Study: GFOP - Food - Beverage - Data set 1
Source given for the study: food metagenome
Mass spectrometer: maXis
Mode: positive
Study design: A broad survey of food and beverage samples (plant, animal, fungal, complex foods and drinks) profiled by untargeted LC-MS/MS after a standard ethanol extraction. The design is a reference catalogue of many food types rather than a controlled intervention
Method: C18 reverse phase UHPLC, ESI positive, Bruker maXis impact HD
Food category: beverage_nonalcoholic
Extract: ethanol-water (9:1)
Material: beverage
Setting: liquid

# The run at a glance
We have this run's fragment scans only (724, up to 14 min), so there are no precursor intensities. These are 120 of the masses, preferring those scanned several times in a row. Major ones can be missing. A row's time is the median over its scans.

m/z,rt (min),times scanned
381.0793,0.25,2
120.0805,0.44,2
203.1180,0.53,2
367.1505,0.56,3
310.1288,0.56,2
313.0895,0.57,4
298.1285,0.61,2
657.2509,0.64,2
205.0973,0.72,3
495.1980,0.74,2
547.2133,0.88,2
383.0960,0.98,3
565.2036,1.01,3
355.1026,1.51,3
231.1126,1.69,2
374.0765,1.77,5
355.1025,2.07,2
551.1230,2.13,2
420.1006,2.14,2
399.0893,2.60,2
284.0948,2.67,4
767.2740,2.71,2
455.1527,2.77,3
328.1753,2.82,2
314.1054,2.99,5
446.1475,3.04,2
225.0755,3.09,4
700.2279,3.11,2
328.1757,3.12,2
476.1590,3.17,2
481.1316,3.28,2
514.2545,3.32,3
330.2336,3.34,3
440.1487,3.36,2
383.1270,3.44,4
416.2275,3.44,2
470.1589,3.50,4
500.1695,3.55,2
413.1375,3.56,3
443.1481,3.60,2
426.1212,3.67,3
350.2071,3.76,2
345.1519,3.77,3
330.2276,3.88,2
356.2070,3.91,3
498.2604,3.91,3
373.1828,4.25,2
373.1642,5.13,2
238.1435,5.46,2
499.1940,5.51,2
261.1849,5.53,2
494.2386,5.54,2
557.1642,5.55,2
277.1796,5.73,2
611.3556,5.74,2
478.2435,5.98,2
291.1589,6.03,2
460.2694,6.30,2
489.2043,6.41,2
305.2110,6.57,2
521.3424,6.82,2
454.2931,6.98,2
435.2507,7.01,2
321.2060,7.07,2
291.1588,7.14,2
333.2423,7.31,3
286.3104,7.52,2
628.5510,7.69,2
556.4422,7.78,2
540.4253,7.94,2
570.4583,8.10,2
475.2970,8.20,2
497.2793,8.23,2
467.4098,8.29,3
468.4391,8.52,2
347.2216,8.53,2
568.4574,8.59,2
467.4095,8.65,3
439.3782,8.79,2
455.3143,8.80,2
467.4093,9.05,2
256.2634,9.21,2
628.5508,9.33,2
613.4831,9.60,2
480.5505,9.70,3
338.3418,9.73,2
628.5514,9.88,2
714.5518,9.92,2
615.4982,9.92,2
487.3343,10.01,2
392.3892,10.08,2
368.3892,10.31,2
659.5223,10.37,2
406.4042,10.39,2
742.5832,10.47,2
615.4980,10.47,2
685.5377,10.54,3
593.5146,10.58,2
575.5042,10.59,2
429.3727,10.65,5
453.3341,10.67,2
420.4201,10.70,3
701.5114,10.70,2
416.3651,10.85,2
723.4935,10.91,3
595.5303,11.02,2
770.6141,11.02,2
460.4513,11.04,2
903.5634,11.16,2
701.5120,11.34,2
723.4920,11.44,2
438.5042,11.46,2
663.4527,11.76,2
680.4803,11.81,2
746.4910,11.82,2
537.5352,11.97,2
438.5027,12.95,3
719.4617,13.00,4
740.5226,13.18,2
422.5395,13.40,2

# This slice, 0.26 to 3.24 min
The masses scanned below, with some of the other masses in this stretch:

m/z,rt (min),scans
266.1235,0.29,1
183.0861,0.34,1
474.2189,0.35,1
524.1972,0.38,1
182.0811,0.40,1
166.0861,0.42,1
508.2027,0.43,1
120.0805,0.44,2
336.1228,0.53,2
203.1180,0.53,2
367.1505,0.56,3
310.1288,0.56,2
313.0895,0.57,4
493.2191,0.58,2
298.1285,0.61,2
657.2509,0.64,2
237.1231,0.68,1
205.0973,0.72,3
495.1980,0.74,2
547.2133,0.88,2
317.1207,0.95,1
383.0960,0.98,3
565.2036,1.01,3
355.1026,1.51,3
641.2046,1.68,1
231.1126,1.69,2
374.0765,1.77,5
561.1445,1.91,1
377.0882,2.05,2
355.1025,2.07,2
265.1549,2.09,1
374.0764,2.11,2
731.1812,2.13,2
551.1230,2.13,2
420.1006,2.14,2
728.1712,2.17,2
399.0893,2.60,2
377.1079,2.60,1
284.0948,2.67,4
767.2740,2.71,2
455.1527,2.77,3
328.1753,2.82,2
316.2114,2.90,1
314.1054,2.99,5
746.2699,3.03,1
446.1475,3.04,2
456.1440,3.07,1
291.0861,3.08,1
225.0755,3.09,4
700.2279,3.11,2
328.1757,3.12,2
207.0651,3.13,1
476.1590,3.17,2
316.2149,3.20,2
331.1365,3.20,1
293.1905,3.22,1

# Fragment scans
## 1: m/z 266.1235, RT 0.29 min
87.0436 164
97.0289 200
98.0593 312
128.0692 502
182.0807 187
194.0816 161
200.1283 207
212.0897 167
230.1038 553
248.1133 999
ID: Likely formula C10H19NO7 ([M+H]+, ion C10H20NO7+).
Annotated peaks: m/z 87.0436 C4H7O2+ (loss of C6H13NO5); m/z 97.0289 C5H5O2+; m/z 98.0593 C5H8NO+ (loss of C5H12O6); m/z 128.0692 C6H10NO2+ (loss of C4H10O5); m/z 182.0807 C9H12NO3+; m/z 248.1133 C10H18NO6+ (loss of H2O)
Candidates for C10H19NO7 [M+H]+, with the chance of each: 0.30 1-[(3-carboxypropyl)amino]-1-deoxy-fructofuranose, O=C(O)CCCNCC1(O)OC(CO)C(O)C1O; 0.09 O=C(O)CCCNCC1(O)OCC(O)C(O)C1O; 0.06 O=C(O)CCCNC1C(O)OC(CO)C(O)C1O; 0.04 O=C(O)CCCNCC(=O)C(O)C(O)C(O)CO; 0.03 O=C(O)CCCNCC1OC(O)(CO)C(O)C1O; 0.48 none of these

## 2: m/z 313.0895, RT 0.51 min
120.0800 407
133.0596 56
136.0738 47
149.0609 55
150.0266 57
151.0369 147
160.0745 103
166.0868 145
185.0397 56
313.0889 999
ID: Precursor loses C6H10O5 to 151.0369. Low-mass fragments fit 120.0800 C8H10N+. Often a marker: 120.0800 (phenylalanine immonium); isomers are possible.

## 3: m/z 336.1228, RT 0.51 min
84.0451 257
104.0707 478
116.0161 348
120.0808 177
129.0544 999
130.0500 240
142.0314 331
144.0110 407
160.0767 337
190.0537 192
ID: [M+H]+ of C12H21N3O6S; a weak lead is Glutathione ethyl ester, CCOC(=O)CNC(=O)C(CS)NC(=O)CCC(N)C(=O)O or something close to it.
Annotated peaks: m/z 84.0451 C4H6NO+; m/z 104.0707 C4H10NO2+; m/z 116.0161 C4H6NOS+; m/z 120.0808 C8H10N+; m/z 129.0544 C6H9O3+; m/z 130.0500 C5H8NO3+; m/z 142.0314 C6H8NOS+ (loss of C6H14N2O5); m/z 144.0110 C5H6NO2S+ (loss of C7H16N2O4)

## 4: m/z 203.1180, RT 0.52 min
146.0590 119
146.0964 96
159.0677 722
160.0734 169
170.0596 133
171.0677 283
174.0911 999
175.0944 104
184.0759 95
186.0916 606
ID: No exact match. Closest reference: Tetrahydroharmine, COc1ccc2c3c([nH]c2c1)C(C)NCC3 ([M+H]+ 217.1335), shifted by -14.0157 (-CH2). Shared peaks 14, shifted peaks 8. So [M+H]+ of C12H14N2O. Likely change: one CH2 fewer (demethylated form or lower homolog). Treat the relationship as a lead only.
Annotated peaks: m/z 146.0590 C9H8NO+ (loss of C3H7N); m/z 159.0677 C10H9NO+•; m/z 171.0677 C11H9NO+•; m/z 174.0911 C11H12NO+ (loss of CH3N); m/z 186.0916 C12H12NO+ (loss of NH3)

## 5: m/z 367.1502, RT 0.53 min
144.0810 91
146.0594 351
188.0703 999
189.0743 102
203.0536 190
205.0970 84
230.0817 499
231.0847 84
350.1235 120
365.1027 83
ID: Likely formula C17H22N2O7 ([M+H]+, ion C17H23N2O7+).
Annotated peaks: m/z 144.0810 C10H10N+; m/z 146.0594 C9H8NO+; m/z 188.0703 C11H10NO2+ (loss of C6H13NO5); m/z 203.0536 C8H11O6+ (loss of C9H12N2O); m/z 205.0970 C11H13N2O2+ (loss of C6H10O5); m/z 350.1235 C17H20NO7+ (loss of NH3)
Candidates for C17H22N2O7 [M+H]+, with the chance of each: 0.29 Tryptophan 2-C-mannoside, NC(Cc1c(C2OC(CO)C(O)C(O)C2O)[nH]c2ccccc12)C(=O)O; 0.09 1-beta-D-Glucopyranosyl-L-tryptophan, NC(Cc1cn(C2OC(CO)C(O)C(O)C2O)c2ccccc12)C(=O)O; 0.04 NC(Cc1c[nH]c2ccccc12)C(=O)OC1C(O)OC(CO)C(O)C1O; 0.58 none of these

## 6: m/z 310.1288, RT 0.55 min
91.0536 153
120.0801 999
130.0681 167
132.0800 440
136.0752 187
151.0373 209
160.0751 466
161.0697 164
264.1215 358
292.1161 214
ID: The ion is C15H20NO6+.
Annotated peaks: m/z 91.0536 C7H7+; m/z 120.0801 C8H10N+ (loss of C7H10O6); m/z 132.0800 C9H10N+ (loss of C6H10O6); m/z 136.0752 C8H10NO+ (loss of C7H10O5); m/z 160.0751 C10H10NO+ (loss of C5H10O5); m/z 264.1215 C14H18NO4+ (loss of CH2O2); m/z 292.1161 C15H18NO5+ (loss of H2O)
Candidates for C15H21NO7 [M+H-H2O]+, with the chance of each: 0.27 O=CC(NC(Cc1ccccc1)C(=O)O)C(O)C(O)C(O)CO; 0.73 none of these

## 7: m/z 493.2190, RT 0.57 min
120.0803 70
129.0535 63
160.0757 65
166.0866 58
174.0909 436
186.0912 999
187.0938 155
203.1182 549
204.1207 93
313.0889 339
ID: Low-mass fragments fit 166.0866 C9H12NO2+, 120.0803 C8H10N+.

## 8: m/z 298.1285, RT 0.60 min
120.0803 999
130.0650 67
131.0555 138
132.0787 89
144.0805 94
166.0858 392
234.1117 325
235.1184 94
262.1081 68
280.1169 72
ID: Likely formula C14H19NO6 ([M+H]+, ion C14H20NO6+). Likely class: Carboxylic acids and derivatives.
Annotated peaks: m/z 120.0803 C8H10N+ (loss of C6H10O6); m/z 130.0650 C9H8N+ (loss of C5H12O6); m/z 144.0805 C10H10N+ (loss of C4H10O6); m/z 166.0858 C9H12NO2+ (loss of C5H8O4); m/z 234.1117 C13H16NO3+ (loss of CH2O2 + H2O); m/z 280.1169 C14H18NO5+ (loss of H2O)
Candidates for C14H19NO6 [M+H]+, with the chance of each: 0.28 O=C(O)C(Cc1ccccc1)NCC1(O)OCC(O)C1O; 0.05 O=CC(NC(Cc1ccccc1)C(=O)O)C(O)C(O)CO (in silico); 0.03 O=C(O)C(Cc1ccccc1)N=CC(O)C(O)C(O)CO (in silico); 0.64 none of these

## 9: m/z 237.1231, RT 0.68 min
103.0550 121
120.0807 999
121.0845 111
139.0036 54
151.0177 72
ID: Likely formula C12H16N2O3 ([M+H]+, ion C12H17N2O3+). This scan alone may not settle the call.
Annotated peaks: m/z 120.0807 C8H10N+ (loss of C4H7NO3)

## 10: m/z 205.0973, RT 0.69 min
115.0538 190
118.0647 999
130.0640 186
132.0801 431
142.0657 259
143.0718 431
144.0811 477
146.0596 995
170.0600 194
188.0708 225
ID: Level 2: Tryptophan | C11H12N2O2 | [M+H]+ | NC(Cc1c[nH]c2ccccc12)C(=O)O.
Annotated peaks: m/z 115.0538 C9H7+ (loss of C2H6N2O2); m/z 118.0647 C8H8N+ from *c1c[nH]c2ccccc12; m/z 130.0640 C9H8N+ indolylmethyl (quinolinium); m/z 132.0801 C9H10N+ from *Cc1c[nH]c2ccccc12; m/z 143.0718 C10H9N+•; m/z 144.0811 C10H10N+ (loss of CH3NO2); m/z 146.0596 C9H8NO+ (loss of C2H5NO); m/z 170.0600 C11H8NO+ (loss of H2O + NH3); m/z 188.0708 C11H10NO2+ (loss of NH3)

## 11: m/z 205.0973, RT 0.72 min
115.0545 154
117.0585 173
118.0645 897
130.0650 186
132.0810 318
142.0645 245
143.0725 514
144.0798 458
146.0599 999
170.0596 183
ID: Level 2: Tryptophan | C11H12N2O2 | [M+H]+ | NC(Cc1c[nH]c2ccccc12)C(=O)O.
Annotated peaks: m/z 115.0545 C9H7+ (loss of C2H6N2O2); m/z 118.0645 C8H8N+ from *c1c[nH]c2ccccc12; m/z 130.0650 C9H8N+ indolylmethyl (quinolinium); m/z 132.0810 C9H10N+ from *Cc1c[nH]c2ccccc12; m/z 142.0645 C10H8N+ (loss of CH5NO2); m/z 143.0725 C10H9N+•; m/z 144.0798 C10H10N+ (loss of CH3NO2); m/z 146.0599 C9H8NO+ (loss of C2H5NO); m/z 170.0596 C11H8NO+ (loss of H2O + NH3)

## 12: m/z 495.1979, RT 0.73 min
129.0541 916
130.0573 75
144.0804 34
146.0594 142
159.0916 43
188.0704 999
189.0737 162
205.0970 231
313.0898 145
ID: Low-mass fragments fit 129.0541 C6H9O3+. Ranked ion formulas (unconfirmed): C23H31N2O10+ 0.18.

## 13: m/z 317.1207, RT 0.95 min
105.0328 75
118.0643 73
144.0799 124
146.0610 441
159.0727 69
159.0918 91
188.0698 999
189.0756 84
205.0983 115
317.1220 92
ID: The ion is C12H22NaO8+. This scan alone may not settle the call.

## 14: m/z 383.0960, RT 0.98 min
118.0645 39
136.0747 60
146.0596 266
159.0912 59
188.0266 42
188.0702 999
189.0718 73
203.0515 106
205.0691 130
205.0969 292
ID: Best ion formula, uncertain: C15H20NaO10+. This scan alone may not settle the call. Much of the strong signal is not assigned to this ion.

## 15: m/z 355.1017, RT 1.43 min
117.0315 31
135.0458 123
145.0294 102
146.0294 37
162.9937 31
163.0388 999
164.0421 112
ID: Neutral formula C16H18O9 ([M+H]+); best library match Chlorogenic Acid, SMILES O=C(C=Cc1ccc(O)c(O)c1)OC1CC(O)(C(=O)O)CC(O)C1O. Alternative with the same formula: Cryptochlorogenic acid (O=C(C=Cc1ccc(O)c(O)c1)OC1C(O)CC(O)(C(=O)O)CC1O).
Annotated peaks: m/z 163.0388 C9H7O3+ (loss of C7H12O6)

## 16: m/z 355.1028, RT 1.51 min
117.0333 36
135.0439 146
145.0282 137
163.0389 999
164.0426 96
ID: C16H18O9, seen as [M+H]+. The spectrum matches Chlorogenic Acid, O=C(C=Cc1ccc(O)c(O)c1)OC1CC(O)(C(=O)O)CC(O)C1O (MSI level 2). The spectrum does not separate it from Cryptochlorogenic acid (O=C(C=Cc1ccc(O)c(O)c1)OC1C(O)CC(O)(C(=O)O)CC1O).
Annotated peaks: m/z 117.0333 C8H5O+; m/z 135.0439 C8H7O2+; m/z 145.0282 C9H5O2+; m/z 163.0389 C9H7O3+ (loss of C7H12O6)

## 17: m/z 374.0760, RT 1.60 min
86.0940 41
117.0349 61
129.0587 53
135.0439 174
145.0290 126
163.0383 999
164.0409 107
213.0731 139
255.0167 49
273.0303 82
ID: Best formula C15H14F3N3O3S as [M+H]+; not identified further.
Annotated peaks: m/z 117.0349 C5H6FO2+; m/z 273.0303 C11H8F3N2OS+ (loss of C4H7NO2)

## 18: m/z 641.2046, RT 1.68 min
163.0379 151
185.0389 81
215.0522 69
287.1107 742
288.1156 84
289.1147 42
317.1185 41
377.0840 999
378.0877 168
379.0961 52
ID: Not annotated.

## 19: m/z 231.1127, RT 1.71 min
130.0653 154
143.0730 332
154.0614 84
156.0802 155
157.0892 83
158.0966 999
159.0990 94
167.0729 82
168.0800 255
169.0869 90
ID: Putatively Tetrahydroharman-3-carboxylic acid (C13H14N2O2, [M+H]+): CC1NC(C(=O)O)Cc2c1[nH]c1ccccc21.
Annotated peaks: m/z 130.0653 C9H8N+ indolylmethyl (quinolinium); m/z 143.0730 C10H9N+•; m/z 156.0802 C11H10N+ (loss of C2H5NO2); m/z 158.0966 C11H12N+ (loss of C2H3NO2); m/z 168.0800 C12H10N+ (loss of CH5NO2)

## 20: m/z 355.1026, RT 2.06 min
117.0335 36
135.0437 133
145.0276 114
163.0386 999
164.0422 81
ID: Putatively Chlorogenic Acid (C16H18O9, [M+H]+): O=C(C=Cc1ccc(O)c(O)c1)OC1CC(O)(C(=O)O)CC(O)C1O Could also be Cryptochlorogenic acid (O=C(C=Cc1ccc(O)c(O)c1)OC1C(O)CC(O)(C(=O)O)CC1O).
Annotated peaks: m/z 117.0335 C8H5O+; m/z 135.0437 C8H7O2+; m/z 145.0276 C9H5O2+; m/z 163.0386 C9H7O3+ (loss of C7H12O6)

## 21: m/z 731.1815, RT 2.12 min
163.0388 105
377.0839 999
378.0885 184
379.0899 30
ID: Appears at about the same time as scan 20, and the two masses fit one molecule, C16H18O9, as [M+H]+ there and [2M+Na]+ here. So this ion is probably C32H36NaO18+.
Annotated peaks: m/z 163.0388 C9H7O3+

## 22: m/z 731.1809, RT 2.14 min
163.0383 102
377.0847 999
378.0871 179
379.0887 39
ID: Comes out with scan 20, and together they fit one molecule, C16H18O9, as [M+H]+ there and [2M+Na]+ here. So this ion is probably C32H36NaO18+.
Annotated peaks: m/z 163.0383 C9H7O3+

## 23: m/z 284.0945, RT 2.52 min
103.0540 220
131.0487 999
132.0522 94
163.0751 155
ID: The ion is C13H18NO4S+. Likely class: Carboxylic acids and derivatives.
Annotated peaks: m/z 103.0540 C8H7+ (loss of C5H11NO4S); m/z 131.0487 C9H7O+ (loss of C4H11NO3S); m/z 163.0751 C10H11O2+ (loss of C3H7NO2S)

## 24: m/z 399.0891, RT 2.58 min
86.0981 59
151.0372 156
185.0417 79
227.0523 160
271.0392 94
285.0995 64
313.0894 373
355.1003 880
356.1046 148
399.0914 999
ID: No confident match or formula.

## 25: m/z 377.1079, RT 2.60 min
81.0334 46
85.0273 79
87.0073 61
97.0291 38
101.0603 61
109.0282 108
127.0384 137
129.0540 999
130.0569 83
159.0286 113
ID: [M+H]+ of C15H20O11; a weak lead is Furaneol 4-(6-malonylglucoside), CC1=C(OC2OC(COC(=O)CC(=O)O)C(O)C(O)C2O)C(=O)C(C)O1 or something close to it.
Annotated peaks: m/z 81.0334 C5H5O+; m/z 85.0273 C4H5O2+; m/z 87.0073 C3H3O3+; m/z 101.0603 C5H9O2+; m/z 109.0282 C6H5O2+; m/z 127.0384 C6H7O3+; m/z 129.0540 C6H9O3+; m/z 159.0286 C6H7O5+

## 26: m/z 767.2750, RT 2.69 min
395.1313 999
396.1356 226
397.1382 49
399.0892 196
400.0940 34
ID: The ion is C34H48NaO18+.

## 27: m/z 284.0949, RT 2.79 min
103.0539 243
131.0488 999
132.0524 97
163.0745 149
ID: The ion is C13H18NO4S+. Likely class: Carboxylic acids and derivatives.
Annotated peaks: m/z 103.0539 C8H7+ (loss of C5H11NO4S); m/z 131.0488 C9H7O+ (loss of C4H11NO3S); m/z 163.0745 C10H11O2+ (loss of C3H7NO2S)

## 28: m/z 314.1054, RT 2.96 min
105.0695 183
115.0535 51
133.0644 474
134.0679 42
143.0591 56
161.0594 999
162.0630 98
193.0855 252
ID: The ion is C14H20NO5S+.
Annotated peaks: m/z 105.0695 C8H9+; m/z 115.0535 C9H7+ (loss of C5H13NO5S); m/z 133.0644 C9H9O+ (loss of C5H11NO4S); m/z 161.0594 C10H9O2+ (loss of C4H11NO3S); m/z 193.0855 C11H13O3+ (loss of C3H7NO2S)

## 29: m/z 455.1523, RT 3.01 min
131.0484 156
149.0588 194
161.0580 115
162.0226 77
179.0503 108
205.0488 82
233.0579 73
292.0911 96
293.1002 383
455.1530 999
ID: Best ion formula, uncertain: C19H28NaO11+.
Annotated peaks: m/z 131.0484 C9H7O+; m/z 149.0588 C9H9O2+; m/z 205.0488 C11H9O4+; m/z 233.0579 C16H9O2+; m/z 292.0911 C13H17NaO6+•; m/z 293.1002 C15H17O6+; m/z 455.1530 C19H28NaO11+ (precursor)

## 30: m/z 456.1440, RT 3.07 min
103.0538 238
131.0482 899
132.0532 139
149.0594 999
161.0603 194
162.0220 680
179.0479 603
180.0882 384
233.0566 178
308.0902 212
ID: Likely formula C19H25N3O8S ([M+H]+, ion C19H26N3O8S+).
Annotated peaks: m/z 103.0538 C8H7+; m/z 131.0482 C9H7O+; m/z 149.0594 C9H9O2+; m/z 162.0220 C5H8NO3S+; m/z 180.0882 C9H12N2O2+•
Candidates for C19H25N3O8S [M+H]+, with the chance of each: 0.31 NC(CCC(=O)NC(CSC(CC=O)c1ccccc1O)C(=O)NCC(=O)O)C(=O)O; 0.08 O=C(O)CNC(=O)C(CS)NC(=O)CCC(NC(Cc1ccccc1)C(=O)O)C(=O)O; 0.61 none of these

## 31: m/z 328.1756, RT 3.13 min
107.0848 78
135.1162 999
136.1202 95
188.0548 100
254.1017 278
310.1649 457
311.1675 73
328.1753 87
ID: Likely formula C16H25NO6 ([M+H]+, ion C16H26NO6+).
Annotated peaks: m/z 107.0848 C8H11+; m/z 135.1162 C10H15+ (loss of C6H11NO6); m/z 188.0548 C7H10NO5+ (loss of C9H16O); m/z 254.1017 C12H16NO5+ (loss of C4H10O); m/z 310.1649 C16H24NO5+ (loss of H2O); m/z 328.1753 C16H26NO6+ (precursor)

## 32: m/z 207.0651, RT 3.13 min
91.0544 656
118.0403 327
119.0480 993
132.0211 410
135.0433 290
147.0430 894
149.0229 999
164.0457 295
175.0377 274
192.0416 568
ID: The ion is C11H11O4+.
Annotated peaks: m/z 91.0544 C7H7+ (loss of C4H4O4); m/z 118.0403 C8H6O+•; m/z 119.0480 C8H7O+ (loss of C3H4O3); m/z 135.0433 C8H7O2+ (loss of C3H4O2); m/z 147.0430 C9H7O2+ (loss of C2H4O2); m/z 149.0229 C8H5O3+ (loss of C3H6O); m/z 164.0457 C9H8O3+•; m/z 175.0377 C10H7O3+ (loss of CH4O); m/z 192.0416 C10H8O4+•

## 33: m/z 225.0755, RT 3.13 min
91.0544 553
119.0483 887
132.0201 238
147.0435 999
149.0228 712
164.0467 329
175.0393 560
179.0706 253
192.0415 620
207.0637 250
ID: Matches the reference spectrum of Sinapic acid. Formula C11H12O5, ion [M+H]+, structure COc1cc(C=CC(=O)O)cc(OC)c1O.
Annotated peaks: m/z 91.0544 C7H7+ benzyl/tropylium; m/z 119.0483 C8H7O+ (loss of C3H6O4); m/z 147.0435 C9H7O2+ coumaroyl acylium; m/z 149.0228 C8H5O3+ (loss of C3H8O2); m/z 164.0467 C9H8O3+•; m/z 175.0393 C10H7O3+; m/z 179.0706 C10H11O3+ (loss of CH2O2); m/z 192.0415 C10H8O4+•; m/z 207.0637 C11H11O4+ (loss of H2O)

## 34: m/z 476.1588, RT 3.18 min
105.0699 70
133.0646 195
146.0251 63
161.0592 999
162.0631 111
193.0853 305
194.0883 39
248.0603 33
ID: Best ion formula, uncertain: C20H30NO10S+.
Annotated peaks: m/z 105.0699 C8H9+; m/z 133.0646 C9H9O+; m/z 161.0592 C10H9O2+; m/z 193.0853 C11H13O3+

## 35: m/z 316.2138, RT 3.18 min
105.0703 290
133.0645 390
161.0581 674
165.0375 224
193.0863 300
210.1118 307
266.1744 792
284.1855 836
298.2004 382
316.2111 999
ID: Low-mass fragments fit 105.0703 C8H9+.

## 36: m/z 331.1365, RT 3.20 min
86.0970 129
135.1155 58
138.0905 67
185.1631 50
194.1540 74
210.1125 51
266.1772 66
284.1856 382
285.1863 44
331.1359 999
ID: Low-mass fragments fit 86.0970 C5H12N+. Often a marker: 86.0970 (leucine or isoleucine immonium); isomers are possible.

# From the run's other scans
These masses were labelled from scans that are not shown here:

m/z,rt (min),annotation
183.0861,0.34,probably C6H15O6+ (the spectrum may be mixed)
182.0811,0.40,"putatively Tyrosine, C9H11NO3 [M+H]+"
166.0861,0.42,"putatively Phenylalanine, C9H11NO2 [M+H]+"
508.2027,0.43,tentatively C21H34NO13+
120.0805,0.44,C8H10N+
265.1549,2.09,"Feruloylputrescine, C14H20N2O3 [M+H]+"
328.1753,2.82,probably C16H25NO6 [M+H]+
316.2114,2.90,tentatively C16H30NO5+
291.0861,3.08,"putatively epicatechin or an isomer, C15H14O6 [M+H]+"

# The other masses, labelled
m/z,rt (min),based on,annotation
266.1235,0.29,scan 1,probably C10H19NO7 [M+H]+
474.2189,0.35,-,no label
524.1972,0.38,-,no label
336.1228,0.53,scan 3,"tentatively Glutathione ethyl ester or an isomer, C12H21N3O6S [M+H]+"
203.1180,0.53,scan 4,probably C12H14N2O [M+H]+
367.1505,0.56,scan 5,probably C17H22N2O7 [M+H]+
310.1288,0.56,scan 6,C15H20NO6+
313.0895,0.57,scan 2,no label
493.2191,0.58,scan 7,no label
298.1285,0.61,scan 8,probably C14H19NO6 [M+H]+
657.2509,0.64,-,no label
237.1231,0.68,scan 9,probably C12H16N2O3 [M+H]+
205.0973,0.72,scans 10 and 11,"putatively Tryptophan, C11H12N2O2 [M+H]+"
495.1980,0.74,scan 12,no label
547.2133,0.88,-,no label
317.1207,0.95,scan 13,probably C12H22NaO8+
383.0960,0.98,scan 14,tentatively C15H20NaO10+ (the spectrum may be mixed)
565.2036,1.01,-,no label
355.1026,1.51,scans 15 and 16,"putatively Chlorogenic Acid or an isomer, C16H18O9 [M+H]+"
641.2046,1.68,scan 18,no label
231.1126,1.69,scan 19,"putatively Tetrahydroharman-3-carboxylic acid, C13H14N2O2 [M+H]+"
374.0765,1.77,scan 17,probably C15H14F3N3O3S [M+H]+
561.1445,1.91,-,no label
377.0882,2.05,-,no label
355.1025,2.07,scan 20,"putatively Chlorogenic Acid or an isomer, C16H18O9 [M+H]+"
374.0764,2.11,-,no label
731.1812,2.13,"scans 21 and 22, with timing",probably [2M+Na]+ of the molecule that gives 355.1025 (putatively Chlorogenic Acid or an isomer)
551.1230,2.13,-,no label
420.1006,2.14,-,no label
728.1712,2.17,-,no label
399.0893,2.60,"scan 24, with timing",probably [M+Na]+ of the molecule that gives 377.1079 (tentatively Furaneol 4-(6-malonylglucoside) or an isomer)
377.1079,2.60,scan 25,"tentatively Furaneol 4-(6-malonylglucoside) or an isomer, C15H20O11 [M+H]+"
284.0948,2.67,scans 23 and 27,C13H18NO4S+
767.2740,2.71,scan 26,C34H48NaO18+
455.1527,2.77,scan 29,tentatively C19H28NaO11+
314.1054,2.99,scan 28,C14H20NO5S+
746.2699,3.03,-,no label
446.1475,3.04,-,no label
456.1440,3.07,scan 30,probably C19H25N3O8S [M+H]+
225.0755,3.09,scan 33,"putatively Sinapic acid, C11H12O5 [M+H]+"
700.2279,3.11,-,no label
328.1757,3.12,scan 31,probably C16H25NO6 [M+H]+
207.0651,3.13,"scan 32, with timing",probably [M+H-H2O]+ of the molecule that gives 225.0755 (putatively Sinapic acid)
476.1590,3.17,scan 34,tentatively C20H30NO10S+
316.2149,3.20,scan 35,no label
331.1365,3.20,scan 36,no label
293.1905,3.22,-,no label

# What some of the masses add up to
- At 2.07 min, 2 masses probably come from one molecule, putatively Chlorogenic Acid or an isomer (C16H18O9): 355.1025 [M+H]+ and 731.1812 [2M+Na]+.
- At 2.60 min, 2 masses probably come from one molecule, tentatively Furaneol 4-(6-malonylglucoside) or an isomer (C15H20O11): 377.1079 [M+H]+ and 399.0893 [M+Na]+.
- At 3.09 min, 2 masses probably come from one molecule, putatively Sinapic acid (C11H12O5): 225.0755 [M+H]+ and 207.0651 [M+H-H2O]+.